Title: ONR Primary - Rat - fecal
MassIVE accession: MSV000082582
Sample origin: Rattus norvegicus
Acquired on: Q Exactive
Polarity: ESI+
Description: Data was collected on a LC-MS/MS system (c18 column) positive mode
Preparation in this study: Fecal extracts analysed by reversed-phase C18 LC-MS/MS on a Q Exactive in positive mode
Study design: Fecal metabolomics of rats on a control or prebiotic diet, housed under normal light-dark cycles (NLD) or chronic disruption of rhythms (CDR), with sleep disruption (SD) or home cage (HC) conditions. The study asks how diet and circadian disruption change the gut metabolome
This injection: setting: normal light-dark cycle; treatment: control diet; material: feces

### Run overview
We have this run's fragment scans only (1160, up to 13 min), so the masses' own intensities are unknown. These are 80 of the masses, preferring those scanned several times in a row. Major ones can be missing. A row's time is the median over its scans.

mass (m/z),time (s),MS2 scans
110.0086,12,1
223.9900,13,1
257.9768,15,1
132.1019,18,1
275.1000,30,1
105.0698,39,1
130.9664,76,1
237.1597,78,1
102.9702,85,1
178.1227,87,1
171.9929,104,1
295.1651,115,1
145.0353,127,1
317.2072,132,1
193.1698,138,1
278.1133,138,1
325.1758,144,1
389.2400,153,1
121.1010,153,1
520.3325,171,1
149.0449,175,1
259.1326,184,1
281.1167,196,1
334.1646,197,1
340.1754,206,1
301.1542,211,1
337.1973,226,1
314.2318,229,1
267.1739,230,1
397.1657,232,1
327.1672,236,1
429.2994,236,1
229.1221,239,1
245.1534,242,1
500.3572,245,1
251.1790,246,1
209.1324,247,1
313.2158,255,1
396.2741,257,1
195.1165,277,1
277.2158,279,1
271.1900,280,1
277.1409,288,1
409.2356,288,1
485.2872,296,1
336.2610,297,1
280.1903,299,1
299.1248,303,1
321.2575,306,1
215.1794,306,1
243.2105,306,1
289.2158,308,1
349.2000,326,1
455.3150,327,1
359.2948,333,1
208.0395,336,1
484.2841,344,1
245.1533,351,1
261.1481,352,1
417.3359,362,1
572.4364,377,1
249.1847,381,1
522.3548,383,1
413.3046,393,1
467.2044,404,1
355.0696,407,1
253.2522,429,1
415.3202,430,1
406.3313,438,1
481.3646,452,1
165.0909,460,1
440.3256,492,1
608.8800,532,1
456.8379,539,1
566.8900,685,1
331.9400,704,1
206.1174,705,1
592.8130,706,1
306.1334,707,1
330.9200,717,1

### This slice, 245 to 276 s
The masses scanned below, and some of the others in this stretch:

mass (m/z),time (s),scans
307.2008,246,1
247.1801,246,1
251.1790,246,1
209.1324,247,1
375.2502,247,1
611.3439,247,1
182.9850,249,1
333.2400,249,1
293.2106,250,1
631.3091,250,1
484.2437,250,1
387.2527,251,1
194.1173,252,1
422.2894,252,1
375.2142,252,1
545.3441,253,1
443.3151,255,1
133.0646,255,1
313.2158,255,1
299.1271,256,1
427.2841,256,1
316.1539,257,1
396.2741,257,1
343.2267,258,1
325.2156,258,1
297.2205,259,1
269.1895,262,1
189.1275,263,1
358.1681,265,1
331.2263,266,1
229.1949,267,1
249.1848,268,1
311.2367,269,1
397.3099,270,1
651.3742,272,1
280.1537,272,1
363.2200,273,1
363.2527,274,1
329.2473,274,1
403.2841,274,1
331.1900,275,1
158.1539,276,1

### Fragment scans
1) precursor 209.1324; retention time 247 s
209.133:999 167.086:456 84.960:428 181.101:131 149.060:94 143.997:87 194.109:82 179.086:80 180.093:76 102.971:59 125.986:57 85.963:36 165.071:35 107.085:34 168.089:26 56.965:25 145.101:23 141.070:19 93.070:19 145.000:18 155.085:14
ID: Precursor loses C2H4 to 181.101, C3H6 to 167.086. Tentative composition C16H17+.

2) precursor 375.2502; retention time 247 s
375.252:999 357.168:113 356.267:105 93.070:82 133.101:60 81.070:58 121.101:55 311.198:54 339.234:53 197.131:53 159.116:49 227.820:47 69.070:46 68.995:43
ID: Tentative composition C21H36NaO4+. A better scan would help confirm this.
Ranked candidates for C21H36O4 [M+Na]+: 9,11-methane-epoxy Prostaglandin F1alpha, CCCCCC(O)C=CC1C2CC(CO2)C1CCCCCCC(=O)O, p=14%; none of these, p=86%

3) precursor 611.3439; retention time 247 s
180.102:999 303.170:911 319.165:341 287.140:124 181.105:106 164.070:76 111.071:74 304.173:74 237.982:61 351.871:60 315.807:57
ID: Ion C33H47N4O7+, likely [M+H]+ of C33H46N4O7; structure open. A better scan would help confirm this.

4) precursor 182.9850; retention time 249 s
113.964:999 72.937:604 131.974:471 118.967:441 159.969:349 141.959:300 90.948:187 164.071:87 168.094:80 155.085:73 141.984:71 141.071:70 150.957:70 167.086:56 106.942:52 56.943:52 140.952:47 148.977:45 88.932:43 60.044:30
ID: Likely inorganic or metal-containing ion.

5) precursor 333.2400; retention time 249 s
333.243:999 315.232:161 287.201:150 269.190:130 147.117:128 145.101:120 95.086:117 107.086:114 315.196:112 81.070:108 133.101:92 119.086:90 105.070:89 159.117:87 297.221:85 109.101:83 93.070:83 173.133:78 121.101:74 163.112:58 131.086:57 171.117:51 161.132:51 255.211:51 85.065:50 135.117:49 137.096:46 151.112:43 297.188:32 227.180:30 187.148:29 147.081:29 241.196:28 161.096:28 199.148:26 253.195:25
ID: Ion C21H33O3+, likely [M+H]+ of C21H32O3; structure open.
Ranked candidates for C21H32O3 [M+H]+: 5beta-dihydrodeoxycorticosterone, CC12CCC(=O)CC1CCC1C2CCC2(C)C(C(=O)CO)CCC12, p=22%; Alfaxalone, CC(=O)C1CCC2C3CCC4CC(O)CCC4(C)C3C(=O)CC12C, p=20%; CC(=O)C12OC1CC1C3CCC4CC(O)CCC4(C)C3CCC12C, p=5%; none of these, p=53%

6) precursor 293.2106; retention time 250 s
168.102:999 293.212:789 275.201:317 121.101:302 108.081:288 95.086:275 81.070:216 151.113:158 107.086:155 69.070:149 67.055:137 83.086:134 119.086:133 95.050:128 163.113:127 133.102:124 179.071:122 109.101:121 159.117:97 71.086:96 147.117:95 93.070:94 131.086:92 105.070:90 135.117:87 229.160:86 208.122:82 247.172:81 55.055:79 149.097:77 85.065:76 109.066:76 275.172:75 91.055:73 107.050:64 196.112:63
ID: Precursor loses H2O to 275.201. Ion formula C18H29O3+; adduct and structure open.

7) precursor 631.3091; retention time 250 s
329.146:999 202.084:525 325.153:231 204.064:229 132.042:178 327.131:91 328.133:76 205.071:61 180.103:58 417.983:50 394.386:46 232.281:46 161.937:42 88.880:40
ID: Tentative composition C33H44N4NaO7+.
Ranked candidates for C33H44N4O7 [M+Na]+: CCC1=C(C)C(Cc2[nH]c(Cc3[nH]c(CC4NC(=O)C(C)=C4CCO)c(C)c3CCC(=O)O)c(CCC(=O)O)c2C)NC1=O, p=25%; none of these, p=75%

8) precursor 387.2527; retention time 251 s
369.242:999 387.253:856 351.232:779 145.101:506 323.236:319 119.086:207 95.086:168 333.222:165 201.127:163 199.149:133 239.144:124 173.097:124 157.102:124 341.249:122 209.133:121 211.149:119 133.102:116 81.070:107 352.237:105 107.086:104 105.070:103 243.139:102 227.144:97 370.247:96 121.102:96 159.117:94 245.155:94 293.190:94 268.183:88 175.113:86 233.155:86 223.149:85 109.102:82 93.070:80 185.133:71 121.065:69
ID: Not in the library, but it fragments like 3a-7,12-diketo-cholanic-acid (CC(CCC(=O)O)C1CCC2C3C(=O)CC4CC(O)CCC4(C)C3CC(=O)C12C) offset by -18.0106 = -H2O. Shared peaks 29, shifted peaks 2. Ion formula C24H35O4+. The link is tentative.

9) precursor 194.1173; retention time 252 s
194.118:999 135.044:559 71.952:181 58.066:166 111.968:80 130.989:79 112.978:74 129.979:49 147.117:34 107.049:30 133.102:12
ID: Precursor loses C3H9N to 135.044. Ion C11H16NO2+, likely [M]+ of C11H16NO2; structure open.
Ranked candidates for C11H16NO2 [M]+: (4-carboxyphenyl)methyl-trimethylazanium, C[N+](C)(C)Cc1ccc(C(=O)O)cc1, p=48%; (3-carboxyphenyl)methyl-trimethylazanium, C[N+](C)(C)Cc1cccc(C(=O)O)c1, p=3%; none of these, p=49%

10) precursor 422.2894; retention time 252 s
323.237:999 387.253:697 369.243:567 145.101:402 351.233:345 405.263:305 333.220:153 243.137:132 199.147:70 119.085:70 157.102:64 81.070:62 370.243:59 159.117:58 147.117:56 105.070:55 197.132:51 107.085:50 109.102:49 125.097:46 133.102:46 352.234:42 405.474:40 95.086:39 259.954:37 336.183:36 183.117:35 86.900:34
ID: Precursor loses NH3 to 405.263, H2O + NH3 to 387.253. [M+NH4]+ of C24H36O5; a weak lead is 3a-7,12-diketo-cholanic-acid, CC(CCC(=O)O)C1CCC2C3C(=O)CC4CC(O)CCC4(C)C3CC(=O)C12C or something close to it. Likely class: Steroids and steroid derivatives.
Ranked candidates for C24H36O5 [M+NH4]+: 3a-7,12-diketo-cholanic-acid, CC(CCC(=O)O)C1CCC2C3C(=O)CC4CC(O)CCC4(C)C3CC(=O)C12C, p=14%; 3alpha,11-Dihydroxy-12-oxo-5beta-chol-9(11)-en-24-oic Acid, CC(CCC(=O)O)C1CCC2C3CCC4CC(O)CCC4(C)C3=C(O)C(=O)C12C, p=4%; none of these, p=82%

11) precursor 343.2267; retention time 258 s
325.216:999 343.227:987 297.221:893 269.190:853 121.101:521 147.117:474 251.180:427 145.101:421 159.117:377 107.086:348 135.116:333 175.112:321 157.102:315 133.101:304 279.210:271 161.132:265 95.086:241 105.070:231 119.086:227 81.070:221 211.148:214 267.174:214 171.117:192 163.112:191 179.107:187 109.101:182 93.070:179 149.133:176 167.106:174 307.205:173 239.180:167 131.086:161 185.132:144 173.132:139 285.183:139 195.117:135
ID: Ion formula C22H31O3+; adduct and structure open.

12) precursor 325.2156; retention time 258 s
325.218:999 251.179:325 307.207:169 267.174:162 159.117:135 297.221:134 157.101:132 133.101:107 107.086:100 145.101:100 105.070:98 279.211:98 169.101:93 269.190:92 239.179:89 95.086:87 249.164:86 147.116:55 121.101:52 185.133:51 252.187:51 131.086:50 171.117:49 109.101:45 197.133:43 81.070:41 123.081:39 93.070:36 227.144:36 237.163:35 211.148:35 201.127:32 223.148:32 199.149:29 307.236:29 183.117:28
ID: Ion formula C22H29O2+; adduct and structure open.

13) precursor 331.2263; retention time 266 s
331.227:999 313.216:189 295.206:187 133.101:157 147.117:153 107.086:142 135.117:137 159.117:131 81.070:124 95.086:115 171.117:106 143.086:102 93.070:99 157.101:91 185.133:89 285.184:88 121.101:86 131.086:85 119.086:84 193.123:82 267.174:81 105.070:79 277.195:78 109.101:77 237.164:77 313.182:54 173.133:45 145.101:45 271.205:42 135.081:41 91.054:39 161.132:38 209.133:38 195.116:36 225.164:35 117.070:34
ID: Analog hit: Gitoxigenin | CC12CCC(O)CC1CCC1C2CCC2(C)C(C3=CC(=O)OC3)C(O)CC12O | [M+H-H2O]+ | delta -42.0106 | -C2H2O. (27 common, 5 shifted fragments) Ion formula C21H31O3+. Treat the relationship as a lead only.

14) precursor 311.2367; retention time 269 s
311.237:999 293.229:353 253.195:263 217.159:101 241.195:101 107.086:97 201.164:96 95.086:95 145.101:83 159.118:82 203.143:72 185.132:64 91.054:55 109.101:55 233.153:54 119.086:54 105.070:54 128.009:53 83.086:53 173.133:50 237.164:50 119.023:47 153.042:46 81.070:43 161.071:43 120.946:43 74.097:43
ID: Ion formula C22H31O+; adduct and structure open.
Ranked candidates for C22H32O2 [M+H-H2O]+: CC(C=O)C1CCC2C3=CC=C4CC(O)CCC4(C)C3CCC21C, p=30%; CC#CC1(O)CCC2C3CCC4CC(=O)CCC4(C)C3CCC21C, p=3%; none of these, p=67%

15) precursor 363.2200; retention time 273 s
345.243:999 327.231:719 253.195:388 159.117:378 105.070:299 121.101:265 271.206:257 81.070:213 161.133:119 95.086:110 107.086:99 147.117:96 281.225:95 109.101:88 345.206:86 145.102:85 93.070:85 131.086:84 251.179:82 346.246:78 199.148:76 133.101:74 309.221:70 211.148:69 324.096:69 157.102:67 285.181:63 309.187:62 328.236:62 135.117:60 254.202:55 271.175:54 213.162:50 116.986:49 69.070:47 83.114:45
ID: By mass alone: 161.133 C12H17+, 159.117 C12H15+, 121.101 C9H13+, 105.070 C8H9+, 81.070 C6H9+.

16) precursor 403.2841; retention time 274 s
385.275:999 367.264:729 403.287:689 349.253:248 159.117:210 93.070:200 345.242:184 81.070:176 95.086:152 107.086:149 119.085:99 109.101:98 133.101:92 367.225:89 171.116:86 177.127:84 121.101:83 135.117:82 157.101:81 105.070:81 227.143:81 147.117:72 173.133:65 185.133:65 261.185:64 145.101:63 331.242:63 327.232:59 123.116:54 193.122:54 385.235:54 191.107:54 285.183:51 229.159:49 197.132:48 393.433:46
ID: Level 3: related to the [M+H]+ ion of 9-acetyl-17-hydroxy-10,14-dimethyl-20-oxahexacyclo[11.9.0.0<2,10>.0<4,9>.0<14, 19>.0<19,21>]docosane, CC(=O)C12CCCCC1CC1C3CC4OC45CC(O)CCC5(C)C3CCC12C, with +O (+15.9949 Da). (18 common, 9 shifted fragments) Ion C25H39O4+, neutral C25H38O4. The link is tentative.

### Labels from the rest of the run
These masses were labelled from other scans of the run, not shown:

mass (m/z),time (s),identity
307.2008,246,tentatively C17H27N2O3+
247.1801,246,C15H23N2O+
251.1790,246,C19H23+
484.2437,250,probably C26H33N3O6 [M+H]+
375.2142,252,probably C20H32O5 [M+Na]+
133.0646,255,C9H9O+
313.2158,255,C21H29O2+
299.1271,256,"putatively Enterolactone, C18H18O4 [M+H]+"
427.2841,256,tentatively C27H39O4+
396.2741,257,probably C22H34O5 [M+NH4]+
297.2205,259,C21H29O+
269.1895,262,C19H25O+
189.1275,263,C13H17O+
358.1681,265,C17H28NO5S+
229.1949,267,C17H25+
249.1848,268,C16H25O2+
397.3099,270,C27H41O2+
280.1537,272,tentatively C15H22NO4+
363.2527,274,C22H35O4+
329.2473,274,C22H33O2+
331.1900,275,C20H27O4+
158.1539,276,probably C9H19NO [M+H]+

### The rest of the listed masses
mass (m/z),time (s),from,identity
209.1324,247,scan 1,tentatively C16H17+
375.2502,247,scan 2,tentatively C21H36NaO4+
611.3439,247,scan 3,probably C33H46N4O7 [M+H]+
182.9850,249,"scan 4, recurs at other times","probably an inorganic or metal-containing ion (perhaps background, or a peak's tail)"
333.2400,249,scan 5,probably C21H32O3 [M+H]+
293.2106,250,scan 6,C18H29O3+
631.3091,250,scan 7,tentatively C33H44N4NaO7+
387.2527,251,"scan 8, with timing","probably [M+H-H2O]+ of the molecule that gives 422.2894 (tentatively 3a-7,12-diketo-cholanic-acid or an isomer)"
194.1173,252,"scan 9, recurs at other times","probably C11H16NO2 [M]+ (perhaps background, or a peak's tail)"
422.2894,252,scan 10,"tentatively 3a-7,12-diketo-cholanic-acid or an isomer, C24H36O5 [M+NH4]+"
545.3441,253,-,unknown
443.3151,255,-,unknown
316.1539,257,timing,probably [M+NH4]+ of the molecule that gives 299.1271 (putatively Enterolactone)
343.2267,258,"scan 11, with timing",probably [M+H-2H2O]+ of the molecule that gives 396.2741 (C22H34O5)
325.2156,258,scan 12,C22H29O2+
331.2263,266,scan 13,C21H31O3+
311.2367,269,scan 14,C22H31O+
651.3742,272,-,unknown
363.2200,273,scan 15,unknown
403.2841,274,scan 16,probably C25H38O4 [M+H]+

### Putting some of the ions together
- At 252 s, 2 masses probably come from one molecule, tentatively 3a-7,12-diketo-cholanic-acid or an isomer (C24H36O5): 422.2894 [M+NH4]+ and 387.2527 [M+H-H2O]+.
- At 256 s, 2 masses probably come from one molecule, putatively Enterolactone (C18H18O4): 299.1271 [M+H]+ and 316.1539 [M+NH4]+.
- At 257 s, 2 masses probably come from one molecule, C22H34O5: 396.2741 [M+NH4]+ and 343.2267 [M+H-2H2O]+.